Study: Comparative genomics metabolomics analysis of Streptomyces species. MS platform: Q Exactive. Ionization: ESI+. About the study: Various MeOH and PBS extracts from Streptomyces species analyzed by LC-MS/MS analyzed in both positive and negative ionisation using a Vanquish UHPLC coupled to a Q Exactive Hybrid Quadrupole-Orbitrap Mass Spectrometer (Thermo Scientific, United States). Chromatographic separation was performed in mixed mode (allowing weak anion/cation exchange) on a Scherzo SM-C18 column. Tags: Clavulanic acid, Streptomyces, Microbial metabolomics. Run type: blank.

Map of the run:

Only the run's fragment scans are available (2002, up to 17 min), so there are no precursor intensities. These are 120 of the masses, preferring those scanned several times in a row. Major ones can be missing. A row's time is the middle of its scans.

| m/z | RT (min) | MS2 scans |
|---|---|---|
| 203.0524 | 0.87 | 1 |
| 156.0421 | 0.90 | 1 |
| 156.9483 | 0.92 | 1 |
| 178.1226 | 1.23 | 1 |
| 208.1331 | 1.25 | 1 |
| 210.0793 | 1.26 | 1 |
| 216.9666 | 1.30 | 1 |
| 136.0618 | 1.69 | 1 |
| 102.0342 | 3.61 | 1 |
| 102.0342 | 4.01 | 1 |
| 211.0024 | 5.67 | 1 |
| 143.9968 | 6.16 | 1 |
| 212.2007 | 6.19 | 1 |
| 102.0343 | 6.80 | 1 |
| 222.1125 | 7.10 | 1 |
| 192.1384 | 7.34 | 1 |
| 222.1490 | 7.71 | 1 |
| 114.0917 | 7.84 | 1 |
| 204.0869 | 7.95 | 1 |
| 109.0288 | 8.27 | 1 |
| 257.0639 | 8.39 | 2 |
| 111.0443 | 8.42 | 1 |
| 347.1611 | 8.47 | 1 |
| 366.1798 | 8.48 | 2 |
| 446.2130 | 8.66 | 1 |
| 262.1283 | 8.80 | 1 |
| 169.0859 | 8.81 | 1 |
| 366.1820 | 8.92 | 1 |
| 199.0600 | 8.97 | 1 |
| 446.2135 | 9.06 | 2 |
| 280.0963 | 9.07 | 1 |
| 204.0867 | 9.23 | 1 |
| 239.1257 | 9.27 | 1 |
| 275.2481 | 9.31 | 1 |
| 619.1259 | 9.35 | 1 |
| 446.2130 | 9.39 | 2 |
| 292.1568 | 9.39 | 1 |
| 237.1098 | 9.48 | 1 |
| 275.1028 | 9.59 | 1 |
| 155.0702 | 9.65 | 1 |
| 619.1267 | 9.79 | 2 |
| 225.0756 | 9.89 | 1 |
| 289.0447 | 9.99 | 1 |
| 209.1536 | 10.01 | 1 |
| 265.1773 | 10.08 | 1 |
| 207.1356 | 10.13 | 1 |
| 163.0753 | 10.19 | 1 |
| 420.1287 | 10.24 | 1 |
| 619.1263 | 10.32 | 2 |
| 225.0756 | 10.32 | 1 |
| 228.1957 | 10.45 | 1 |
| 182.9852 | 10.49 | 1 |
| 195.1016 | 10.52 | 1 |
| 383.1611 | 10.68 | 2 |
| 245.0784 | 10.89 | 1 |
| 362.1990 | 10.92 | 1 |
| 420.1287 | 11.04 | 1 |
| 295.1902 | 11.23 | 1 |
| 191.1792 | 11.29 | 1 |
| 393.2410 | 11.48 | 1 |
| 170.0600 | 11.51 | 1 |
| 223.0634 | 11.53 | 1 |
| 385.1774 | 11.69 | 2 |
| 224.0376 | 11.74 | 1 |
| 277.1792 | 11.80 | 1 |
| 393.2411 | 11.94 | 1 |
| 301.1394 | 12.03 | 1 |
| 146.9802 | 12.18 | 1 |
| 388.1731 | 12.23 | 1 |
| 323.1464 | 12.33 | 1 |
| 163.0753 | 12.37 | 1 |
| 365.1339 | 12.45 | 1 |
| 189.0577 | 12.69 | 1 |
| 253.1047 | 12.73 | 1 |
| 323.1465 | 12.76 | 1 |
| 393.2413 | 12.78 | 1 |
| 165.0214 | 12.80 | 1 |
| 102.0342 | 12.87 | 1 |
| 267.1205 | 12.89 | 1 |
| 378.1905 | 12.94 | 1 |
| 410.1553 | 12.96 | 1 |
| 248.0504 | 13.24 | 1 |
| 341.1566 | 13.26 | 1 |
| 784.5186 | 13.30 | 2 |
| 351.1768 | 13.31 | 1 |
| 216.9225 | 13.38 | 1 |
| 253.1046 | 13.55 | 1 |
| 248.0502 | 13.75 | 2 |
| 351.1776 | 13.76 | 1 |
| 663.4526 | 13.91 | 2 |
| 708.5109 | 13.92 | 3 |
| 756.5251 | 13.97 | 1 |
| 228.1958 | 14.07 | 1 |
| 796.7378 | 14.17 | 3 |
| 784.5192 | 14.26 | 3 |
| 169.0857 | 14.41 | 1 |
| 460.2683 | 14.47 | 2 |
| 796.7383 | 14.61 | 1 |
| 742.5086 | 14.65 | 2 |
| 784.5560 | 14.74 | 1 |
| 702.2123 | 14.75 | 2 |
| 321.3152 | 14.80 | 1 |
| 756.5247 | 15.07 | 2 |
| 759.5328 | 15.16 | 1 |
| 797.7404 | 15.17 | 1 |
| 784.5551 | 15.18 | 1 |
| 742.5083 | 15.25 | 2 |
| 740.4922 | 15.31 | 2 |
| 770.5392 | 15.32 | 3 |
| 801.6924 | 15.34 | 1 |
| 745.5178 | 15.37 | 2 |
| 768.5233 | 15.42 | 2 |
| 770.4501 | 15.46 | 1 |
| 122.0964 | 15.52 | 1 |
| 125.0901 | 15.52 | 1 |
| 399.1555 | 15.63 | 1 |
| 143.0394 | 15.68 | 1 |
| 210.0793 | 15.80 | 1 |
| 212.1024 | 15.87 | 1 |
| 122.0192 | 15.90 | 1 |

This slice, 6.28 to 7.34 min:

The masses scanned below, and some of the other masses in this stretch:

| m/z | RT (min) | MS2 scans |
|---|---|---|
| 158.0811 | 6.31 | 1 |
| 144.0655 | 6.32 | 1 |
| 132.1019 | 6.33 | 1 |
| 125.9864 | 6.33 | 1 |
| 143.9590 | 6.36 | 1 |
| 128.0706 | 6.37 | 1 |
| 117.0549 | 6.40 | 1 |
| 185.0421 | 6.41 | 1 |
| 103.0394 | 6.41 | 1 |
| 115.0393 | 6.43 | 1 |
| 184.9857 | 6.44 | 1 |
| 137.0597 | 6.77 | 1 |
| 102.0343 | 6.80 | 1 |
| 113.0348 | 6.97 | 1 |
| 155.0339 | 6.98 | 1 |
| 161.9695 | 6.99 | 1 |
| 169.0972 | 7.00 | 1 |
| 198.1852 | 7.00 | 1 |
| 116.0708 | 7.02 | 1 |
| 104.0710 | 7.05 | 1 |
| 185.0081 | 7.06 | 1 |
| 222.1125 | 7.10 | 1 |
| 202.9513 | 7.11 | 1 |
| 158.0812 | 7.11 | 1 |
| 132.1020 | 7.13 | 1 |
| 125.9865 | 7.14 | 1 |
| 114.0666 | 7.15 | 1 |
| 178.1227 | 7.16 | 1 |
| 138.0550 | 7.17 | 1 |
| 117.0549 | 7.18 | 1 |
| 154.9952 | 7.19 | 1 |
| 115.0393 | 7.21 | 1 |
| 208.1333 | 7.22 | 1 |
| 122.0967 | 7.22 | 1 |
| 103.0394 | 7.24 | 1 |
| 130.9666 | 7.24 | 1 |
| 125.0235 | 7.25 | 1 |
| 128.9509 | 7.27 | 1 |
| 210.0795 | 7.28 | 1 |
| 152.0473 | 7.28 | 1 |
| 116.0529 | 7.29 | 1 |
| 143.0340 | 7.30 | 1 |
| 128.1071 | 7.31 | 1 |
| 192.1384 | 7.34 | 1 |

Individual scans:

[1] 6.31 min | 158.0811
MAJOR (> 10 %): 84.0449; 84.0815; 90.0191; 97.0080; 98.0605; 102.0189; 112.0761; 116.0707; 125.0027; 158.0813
Ion C7H12NO3+, likely [M+H]+ of C7H11NO3; structure open. Confidence 0.75. Class: Carboxylic acids and derivatives.
Peak formulas, by exact mass:
- 84.0449 = C4H6NO+
- 84.0815 = C5H10N+
- 90.0191 = C2H4NO3+
- 98.0605 = C5H8NO+
- 102.0189 = C3H4NO3+
- 112.0761 = C6H10NO+
- 116.0707 = C5H10NO2+
- 158.0813 = C7H12NO3+ (precursor)

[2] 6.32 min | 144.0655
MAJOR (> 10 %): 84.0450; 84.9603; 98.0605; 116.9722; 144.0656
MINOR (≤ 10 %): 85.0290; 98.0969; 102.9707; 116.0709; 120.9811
The ion is C6H10NO3+. This scan alone may not settle the call. Confidence 0.93.
Peak formulas, by exact mass:
- 84.0450 = C4H6NO+
- 85.0290 = C4H5O2+
- 98.0605 = C5H8NO+
- 116.0709 = C5H10NO2+
- 144.0656 = C6H10NO3+ (precursor)

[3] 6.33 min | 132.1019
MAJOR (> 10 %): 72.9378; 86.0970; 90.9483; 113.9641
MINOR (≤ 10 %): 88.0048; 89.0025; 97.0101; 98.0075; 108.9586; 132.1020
[M+H]+ of C6H13NO2; a weak lead is Leucine, CC(C)CC(N)C(=O)O or something close to it. Confidence 0.67. Class: Carboxylic acids and derivatives.
Peak formulas, by exact mass:
- 86.0970 = C5H12N+
- 132.1020 = C6H14NO2+ (precursor)

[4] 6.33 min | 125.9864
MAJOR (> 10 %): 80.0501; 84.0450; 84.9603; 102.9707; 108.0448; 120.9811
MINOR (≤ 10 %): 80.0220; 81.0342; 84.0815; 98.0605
Likely calcium adduct ion: CaC3H4NO2+. Confidence 0.65.

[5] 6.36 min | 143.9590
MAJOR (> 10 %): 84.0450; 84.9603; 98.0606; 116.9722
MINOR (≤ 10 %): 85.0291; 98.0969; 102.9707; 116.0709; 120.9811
Likely inorganic or metal-containing ion. This scan alone may not settle the call. Confidence 0.78.

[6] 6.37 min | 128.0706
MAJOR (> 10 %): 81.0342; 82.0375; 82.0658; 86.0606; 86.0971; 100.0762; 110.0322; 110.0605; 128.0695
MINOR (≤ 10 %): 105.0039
The ion is C6H10NO2+. Confidence 0.99.
Peak formulas, by exact mass:
- 81.0342 = C5H5O+
- 82.0658 = C5H8N+
- 86.0606 = C4H8NO+
- 100.0762 = C5H10NO+
- 110.0605 = C6H8NO+
- 128.0695 = C6H10NO2+ (precursor)

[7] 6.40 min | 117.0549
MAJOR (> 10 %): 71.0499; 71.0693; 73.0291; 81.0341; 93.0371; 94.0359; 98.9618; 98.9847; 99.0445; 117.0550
Ion C5H9O3+, likely [M+H]+ of C5H8O3; structure open. Confidence 0.74.
Peak formulas, by exact mass:
- 71.0499 = C4H7O+
- 73.0291 = C3H5O2+
- 81.0341 = C5H5O+
- 99.0445 = C5H7O2+
- 117.0550 = C5H9O3+ (precursor)

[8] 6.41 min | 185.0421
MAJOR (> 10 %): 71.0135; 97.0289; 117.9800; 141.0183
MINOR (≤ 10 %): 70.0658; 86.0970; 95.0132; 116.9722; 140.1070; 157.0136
Best ion formula, uncertain: C6H10NaO5+. Confidence 0.50.
Peak formulas, by exact mass:
- 71.0135 = C3H3O2+
- 95.0132 = C5H3O2+
- 97.0289 = C5H5O2+

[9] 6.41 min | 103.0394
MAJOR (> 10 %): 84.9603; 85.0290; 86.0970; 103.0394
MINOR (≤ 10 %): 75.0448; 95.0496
Neutral losses: H2O to 85.0290. Small ions: 85.0290 C4H5O2+, 75.0448 C3H7O2+. No formula scored well. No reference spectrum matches.

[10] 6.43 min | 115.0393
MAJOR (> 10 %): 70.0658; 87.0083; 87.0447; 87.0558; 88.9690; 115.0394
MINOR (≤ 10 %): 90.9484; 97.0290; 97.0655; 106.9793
Neutral losses: H2O to 97.0290, CO to 87.0447, C2H4 to 87.0083. Small ions: 97.0290 C5H5O2+, 87.0447 C4H7O2+, 87.0083 C3H3O3+. No formula scored well. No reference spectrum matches.

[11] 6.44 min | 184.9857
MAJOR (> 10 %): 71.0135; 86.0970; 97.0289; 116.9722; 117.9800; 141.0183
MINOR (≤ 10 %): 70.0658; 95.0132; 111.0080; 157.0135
Likely inorganic or metal-containing ion. This scan alone may not settle the call. Confidence 0.78.

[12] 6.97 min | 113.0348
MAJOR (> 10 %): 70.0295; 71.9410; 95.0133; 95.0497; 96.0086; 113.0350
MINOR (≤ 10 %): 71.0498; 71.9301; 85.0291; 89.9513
The ion is C4H5N2O2+.

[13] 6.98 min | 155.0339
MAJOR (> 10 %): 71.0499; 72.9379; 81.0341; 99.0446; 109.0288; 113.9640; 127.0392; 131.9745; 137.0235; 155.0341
Neutral losses: H2O to 137.0235, CO to 127.0392, CH2O2 to 109.0288, C2H2O3 to 81.0341. Small ions: 127.0392 C6H7O3+, 109.0288 C6H5O2+, 99.0446 C5H7O2+, 81.0341 C5H5O+, 71.0499 C4H7O+. No formula scored well. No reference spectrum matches.

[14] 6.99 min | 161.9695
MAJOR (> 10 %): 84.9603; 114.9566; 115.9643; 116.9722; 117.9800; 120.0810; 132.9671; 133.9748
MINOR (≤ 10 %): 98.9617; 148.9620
Likely inorganic or metal-containing ion. Confidence 0.80.

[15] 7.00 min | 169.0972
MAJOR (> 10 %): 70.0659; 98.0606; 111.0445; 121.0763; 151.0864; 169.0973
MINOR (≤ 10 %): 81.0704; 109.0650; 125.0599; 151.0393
[M+H]+ of C8H12N2O2; best candidate, uncertain: Cyclo(-Ala-Pro), CC1N=C(O)C2CCCN2C1=O. Confidence 0.61.
Chance of each structure for C8H12N2O2 [M+H]+:
- Cyclo(-Ala-Pro), CC1N=C(O)C2CCCN2C1=O: 0.61
- something else: 0.39
Peak formulas, by exact mass:
- 70.0659 = C4H8N+
- 81.0704 = C6H9+
- 98.0606 = C5H8NO+
- 109.0650 = C7H9O+
- 111.0445 = C6H7O2+
- 121.0763 = C7H9N2+
- 125.0599 = C7H9O2+
- 151.0864 = C8H11N2O+
- 169.0973 = C8H13N2O2+ (precursor)

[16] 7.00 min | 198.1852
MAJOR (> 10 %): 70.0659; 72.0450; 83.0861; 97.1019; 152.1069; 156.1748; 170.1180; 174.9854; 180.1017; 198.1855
Ion C12H24NO+, likely [M+H]+ of C12H23NO; structure open. Confidence 0.77.
Peak formulas, by exact mass:
- 70.0659 = C4H8N+
- 72.0450 = C3H6NO+
- 83.0861 = C6H11+
- 97.1019 = C7H13+
- 156.1748 = C10H22N+
- 198.1855 = C12H24NO+ (precursor)

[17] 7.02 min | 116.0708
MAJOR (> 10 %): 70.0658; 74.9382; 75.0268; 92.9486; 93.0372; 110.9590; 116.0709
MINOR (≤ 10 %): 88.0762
Likely Proline, O=C(O)C1CCCN1 (C5H9NO2, [M+H]+). Much of the strong signal is not assigned to this ion.

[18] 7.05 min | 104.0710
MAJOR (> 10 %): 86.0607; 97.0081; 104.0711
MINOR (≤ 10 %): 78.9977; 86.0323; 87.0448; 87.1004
Ion C4H10NO2+, likely [M+H]+ of C4H9NO2; structure open.

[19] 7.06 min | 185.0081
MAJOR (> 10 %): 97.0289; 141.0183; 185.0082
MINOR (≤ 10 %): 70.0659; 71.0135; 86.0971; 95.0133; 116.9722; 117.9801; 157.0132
The ion is C7H5O6+. Confidence 0.99. Class: Pyrans.
Peak formulas, by exact mass:
- 71.0135 = C3H3O2+
- 95.0133 = C5H3O2+
- 97.0289 = C5H5O2+
- 141.0183 = C6H5O4+
- 157.0132 = C6H5O5+
- 185.0082 = C7H5O6+ (precursor)

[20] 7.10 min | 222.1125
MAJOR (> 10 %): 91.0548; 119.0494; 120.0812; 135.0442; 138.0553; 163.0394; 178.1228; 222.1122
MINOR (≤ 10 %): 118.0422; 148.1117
The ion is C12H16NO3+. Confidence 1.00.
Peak formulas, by exact mass:
- 91.0548 = C7H7+
- 118.0422 = C8H6O+•
- 119.0494 = C8H7O+
- 120.0812 = C8H10N+
- 135.0442 = C8H7O2+
- 138.0553 = C7H8NO2+
- 148.1117 = C10H14N+
- 163.0394 = C9H7O3+
- 178.1228 = C11H16NO+
- 222.1122 = C12H16NO3+ (precursor)

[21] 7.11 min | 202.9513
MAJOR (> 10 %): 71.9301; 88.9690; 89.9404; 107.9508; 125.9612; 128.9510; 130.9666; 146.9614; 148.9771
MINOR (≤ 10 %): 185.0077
Likely inorganic or metal-containing ion. Confidence 0.80.

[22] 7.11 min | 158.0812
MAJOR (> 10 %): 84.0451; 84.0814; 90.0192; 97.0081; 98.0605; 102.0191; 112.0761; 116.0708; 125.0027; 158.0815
Ion C7H12NO3+, likely [M+H]+ of C7H11NO3; structure open. Confidence 0.75. Class: Carboxylic acids and derivatives.
Peak formulas, by exact mass:
- 84.0451 = C4H6NO+
- 84.0814 = C5H10N+
- 90.0192 = C2H4NO3+
- 98.0605 = C5H8NO+
- 102.0191 = C3H4NO3+
- 112.0761 = C6H10NO+
- 116.0708 = C5H10NO2+
- 158.0815 = C7H12NO3+ (precursor)

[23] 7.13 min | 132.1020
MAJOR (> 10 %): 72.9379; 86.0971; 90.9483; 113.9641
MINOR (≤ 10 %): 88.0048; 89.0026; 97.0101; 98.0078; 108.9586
[M+H]+ of C6H13NO2; a weak lead is Leucine, CC(C)CC(N)C(=O)O or something close to it. Confidence 0.67. Class: Carboxylic acids and derivatives.
Peak formulas, by exact mass:
- 86.0971 = C5H12N+

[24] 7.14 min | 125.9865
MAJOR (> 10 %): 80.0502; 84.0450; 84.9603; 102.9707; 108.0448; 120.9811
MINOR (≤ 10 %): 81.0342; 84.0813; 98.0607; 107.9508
Likely calcium adduct ion: CaC3H4NO2+. Confidence 0.65.

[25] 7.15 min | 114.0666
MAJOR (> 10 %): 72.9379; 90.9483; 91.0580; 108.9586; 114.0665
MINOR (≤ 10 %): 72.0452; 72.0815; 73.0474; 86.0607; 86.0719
Best ion formula, uncertain: C4H8N3O+. The call may need more than this one scan. Much of the strong signal is not assigned to this ion.

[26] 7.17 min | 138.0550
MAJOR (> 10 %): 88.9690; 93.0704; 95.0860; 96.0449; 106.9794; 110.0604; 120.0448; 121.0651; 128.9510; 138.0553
The ion is C7H8NO2+. Much of the strong signal is not assigned to this ion.

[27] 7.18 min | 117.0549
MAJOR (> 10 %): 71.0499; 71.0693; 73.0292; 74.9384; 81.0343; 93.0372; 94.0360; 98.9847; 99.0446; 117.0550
Neutral losses: H2O to 99.0446, 2 H2O to 81.0343, CH2O2 to 71.0499. Small ions: 99.0446 C5H7O2+, 71.0499 C4H7O+. No formula scored well. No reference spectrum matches.

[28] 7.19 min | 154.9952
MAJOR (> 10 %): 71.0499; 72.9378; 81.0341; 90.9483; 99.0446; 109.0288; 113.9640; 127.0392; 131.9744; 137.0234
No formula scored well. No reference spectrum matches.

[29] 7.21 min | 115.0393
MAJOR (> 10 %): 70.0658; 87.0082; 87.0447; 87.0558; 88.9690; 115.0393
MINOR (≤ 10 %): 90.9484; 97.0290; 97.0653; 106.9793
Neutral losses: H2O to 97.0290, CO to 87.0447, C2H4 to 87.0082. Small ions: 97.0290 C5H5O2+, 87.0447 C4H7O2+, 87.0082 C3H3O3+. No formula scored well. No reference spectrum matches.

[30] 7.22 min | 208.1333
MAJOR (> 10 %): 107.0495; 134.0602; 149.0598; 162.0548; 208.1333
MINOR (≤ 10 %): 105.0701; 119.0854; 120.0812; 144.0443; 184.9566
The ion is C12H18NO2+. This scan alone may not settle the call. Confidence 0.97.
Peak formulas, by exact mass:
- 105.0701 = C8H9+
- 107.0495 = C7H7O+
- 119.0854 = C9H11+
- 120.0812 = C8H10N+
- 134.0602 = C8H8NO+
- 149.0598 = C9H9O2+
- 208.1333 = C12H18NO2+ (precursor)

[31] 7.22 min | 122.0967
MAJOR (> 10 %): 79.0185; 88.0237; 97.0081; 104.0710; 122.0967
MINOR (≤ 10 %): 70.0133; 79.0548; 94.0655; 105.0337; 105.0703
Best ion formula, uncertain: C8H12N+. The call may need more than this one scan.

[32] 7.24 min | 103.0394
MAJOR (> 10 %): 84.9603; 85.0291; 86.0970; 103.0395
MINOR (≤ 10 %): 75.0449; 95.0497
Neutral losses: H2O to 85.0291. Small ions: 85.0291 C4H5O2+. No formula scored well. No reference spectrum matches.

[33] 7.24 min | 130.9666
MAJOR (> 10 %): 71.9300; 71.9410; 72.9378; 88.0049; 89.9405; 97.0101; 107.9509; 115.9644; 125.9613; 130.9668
Likely iron adduct ion: FeC2H5NO2+. Confidence 0.97.

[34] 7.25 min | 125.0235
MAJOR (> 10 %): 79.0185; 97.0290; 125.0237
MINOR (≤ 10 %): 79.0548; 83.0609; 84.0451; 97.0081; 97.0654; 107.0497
Best ion formula, uncertain: C6H5O3+. Confidence 0.79.
Chance of each structure:
- O=C1C=CC(O)=CC1=O as [M+H]+ (in silico): 0.08
- 2,5-Furandicarboxaldehyde, O=Cc1ccc(C=O)o1 as [M+H]+: 0.06
- cis,cis-muconic acid, O=C(O)C=CC=CC(=O)O as [M+H-H2O]+: 0.05
- 2-(5-oxofuran-2-ylidene)acetaldehyde, O=CC=C1C=CC(=O)O1 as [M+H]+: 0.03
- something else: 0.78
Peak formulas, by exact mass:
- 79.0185 = C5H3O+
- 97.0290 = C5H5O2+
- 125.0237 = C6H5O3+ (precursor)

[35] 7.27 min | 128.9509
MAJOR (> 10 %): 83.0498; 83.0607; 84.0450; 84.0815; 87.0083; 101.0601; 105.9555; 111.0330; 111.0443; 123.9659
No formula scored well. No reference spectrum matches.

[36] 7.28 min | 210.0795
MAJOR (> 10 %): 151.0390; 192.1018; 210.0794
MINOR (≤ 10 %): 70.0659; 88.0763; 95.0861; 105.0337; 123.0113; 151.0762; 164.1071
The ion is C7H16NO4S+.

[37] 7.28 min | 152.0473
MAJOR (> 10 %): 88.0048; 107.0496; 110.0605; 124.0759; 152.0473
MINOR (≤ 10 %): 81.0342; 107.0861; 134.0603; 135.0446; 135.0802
Small ions: 107.0496 C7H7O+, 81.0342 C5H5O+. No formula scored well. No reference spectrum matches.

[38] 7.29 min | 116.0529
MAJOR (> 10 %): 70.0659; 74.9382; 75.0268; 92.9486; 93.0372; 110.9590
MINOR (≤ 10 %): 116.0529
Best ion formula, uncertain: C5H10NS+. The call may need more than this one scan. Much of the strong signal is not assigned to this ion.

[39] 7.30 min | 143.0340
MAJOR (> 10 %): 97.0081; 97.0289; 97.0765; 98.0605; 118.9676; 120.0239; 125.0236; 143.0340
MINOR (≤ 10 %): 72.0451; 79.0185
Ion C6H7O4+, likely [M+H]+ of C6H6O4; structure open.

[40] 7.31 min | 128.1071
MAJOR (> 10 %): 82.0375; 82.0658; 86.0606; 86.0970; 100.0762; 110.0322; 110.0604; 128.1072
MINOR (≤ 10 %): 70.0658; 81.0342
Best ion formula, uncertain: C7H14NO+. Confidence 0.63.
Peak formulas, by exact mass:
- 70.0658 = C4H8N+
- 82.0658 = C5H8N+
- 86.0606 = C4H8NO+
- 86.0970 = C5H12N+
- 100.0762 = C5H10NO+
- 128.1072 = C7H14NO+ (precursor)

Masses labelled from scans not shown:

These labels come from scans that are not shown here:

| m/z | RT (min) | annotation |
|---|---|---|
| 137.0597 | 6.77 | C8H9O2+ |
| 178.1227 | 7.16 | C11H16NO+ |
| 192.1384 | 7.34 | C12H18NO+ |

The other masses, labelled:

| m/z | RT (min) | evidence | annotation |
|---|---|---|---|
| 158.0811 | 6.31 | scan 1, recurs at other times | probably C7H11NO3 [M+H]+ (perhaps background, or a peak's tail) |
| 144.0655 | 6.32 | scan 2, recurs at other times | probably C6H10NO3+ (perhaps background, or a peak's tail) |
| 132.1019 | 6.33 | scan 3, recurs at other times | tentatively Leucine or an isomer, C6H13NO2 [M+H]+ (perhaps background, or a peak's tail) |
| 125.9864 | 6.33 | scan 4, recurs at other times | probably a calcium adduct ion (perhaps background, or a peak's tail) |
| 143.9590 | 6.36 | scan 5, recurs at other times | probably an inorganic or metal-containing ion (perhaps background, or a peak's tail) |
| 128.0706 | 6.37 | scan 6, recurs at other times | C6H10NO2+ (perhaps background, or a peak's tail) |
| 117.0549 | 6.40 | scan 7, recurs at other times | probably C5H8O3 [M+H]+ (perhaps background, or a peak's tail) |
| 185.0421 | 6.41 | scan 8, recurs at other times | tentatively C6H10NaO5+ (perhaps background, or a peak's tail) |
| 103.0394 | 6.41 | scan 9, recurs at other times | no label (perhaps background, or a peak's tail) |
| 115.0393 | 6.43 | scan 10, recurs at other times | no label (perhaps background, or a peak's tail) |
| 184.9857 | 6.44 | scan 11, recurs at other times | probably an inorganic or metal-containing ion (perhaps background, or a peak's tail) |
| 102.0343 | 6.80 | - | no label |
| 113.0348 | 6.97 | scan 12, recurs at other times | probably C4H5N2O2+ (perhaps background, or a peak's tail) |
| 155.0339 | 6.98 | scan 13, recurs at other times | no label (perhaps background, or a peak's tail) |
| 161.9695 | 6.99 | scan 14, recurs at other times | probably an inorganic or metal-containing ion (perhaps background, or a peak's tail) |
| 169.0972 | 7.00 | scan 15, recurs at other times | tentatively Cyclo(-Ala-Pro), C8H12N2O2 [M+H]+ (perhaps background, or a peak's tail) |
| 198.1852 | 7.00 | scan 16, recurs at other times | probably C12H23NO [M+H]+ (perhaps background, or a peak's tail) |
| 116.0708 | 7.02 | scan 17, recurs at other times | likely Proline, C5H9NO2 [M+H]+ (the spectrum may be mixed) (perhaps background, or a peak's tail) |
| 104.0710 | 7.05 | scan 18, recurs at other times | probably C4H9NO2 [M+H]+ (perhaps background, or a peak's tail) |
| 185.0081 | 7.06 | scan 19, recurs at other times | C7H5O6+ (perhaps background, or a peak's tail) |
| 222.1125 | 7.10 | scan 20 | C12H16NO3+ |
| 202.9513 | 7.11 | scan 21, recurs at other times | probably an inorganic or metal-containing ion (perhaps background, or a peak's tail) |
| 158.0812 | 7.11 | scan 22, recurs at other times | probably C7H11NO3 [M+H]+ (perhaps background, or a peak's tail) |
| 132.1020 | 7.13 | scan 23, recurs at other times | tentatively Leucine or an isomer, C6H13NO2 [M+H]+ (perhaps background, or a peak's tail) |
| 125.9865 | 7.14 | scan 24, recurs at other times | probably a calcium adduct ion (perhaps background, or a peak's tail) |
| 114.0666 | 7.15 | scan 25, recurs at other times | tentatively C4H8N3O+ (the spectrum may be mixed) (perhaps background, or a peak's tail) |
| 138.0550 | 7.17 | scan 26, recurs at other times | probably C7H8NO2+ (the spectrum may be mixed) (perhaps background, or a peak's tail) |
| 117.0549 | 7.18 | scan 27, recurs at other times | no label (perhaps background, or a peak's tail) |
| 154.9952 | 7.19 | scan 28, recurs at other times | no label (perhaps background, or a peak's tail) |
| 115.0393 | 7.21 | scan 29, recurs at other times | no label (perhaps background, or a peak's tail) |
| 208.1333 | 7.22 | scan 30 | probably C12H18NO2+ |
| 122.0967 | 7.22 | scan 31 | tentatively C8H12N+ |
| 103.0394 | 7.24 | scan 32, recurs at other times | no label (perhaps background, or a peak's tail) |
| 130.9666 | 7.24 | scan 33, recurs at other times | probably an iron adduct ion (perhaps background, or a peak's tail) |
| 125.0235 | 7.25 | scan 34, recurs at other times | tentatively C6H5O3+ (perhaps background, or a peak's tail) |
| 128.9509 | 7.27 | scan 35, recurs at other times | no label (perhaps background, or a peak's tail) |
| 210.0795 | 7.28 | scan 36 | probably C7H16NO4S+ |
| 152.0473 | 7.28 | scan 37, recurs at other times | no label (perhaps background, or a peak's tail) |
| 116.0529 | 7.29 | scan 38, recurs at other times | tentatively C5H10NS+ (the spectrum may be mixed) (perhaps background, or a peak's tail) |
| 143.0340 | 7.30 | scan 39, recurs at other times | probably C6H6O4 [M+H]+ (perhaps background, or a peak's tail) |
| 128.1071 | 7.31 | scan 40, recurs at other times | tentatively C7H14NO+ (perhaps background, or a peak's tail) |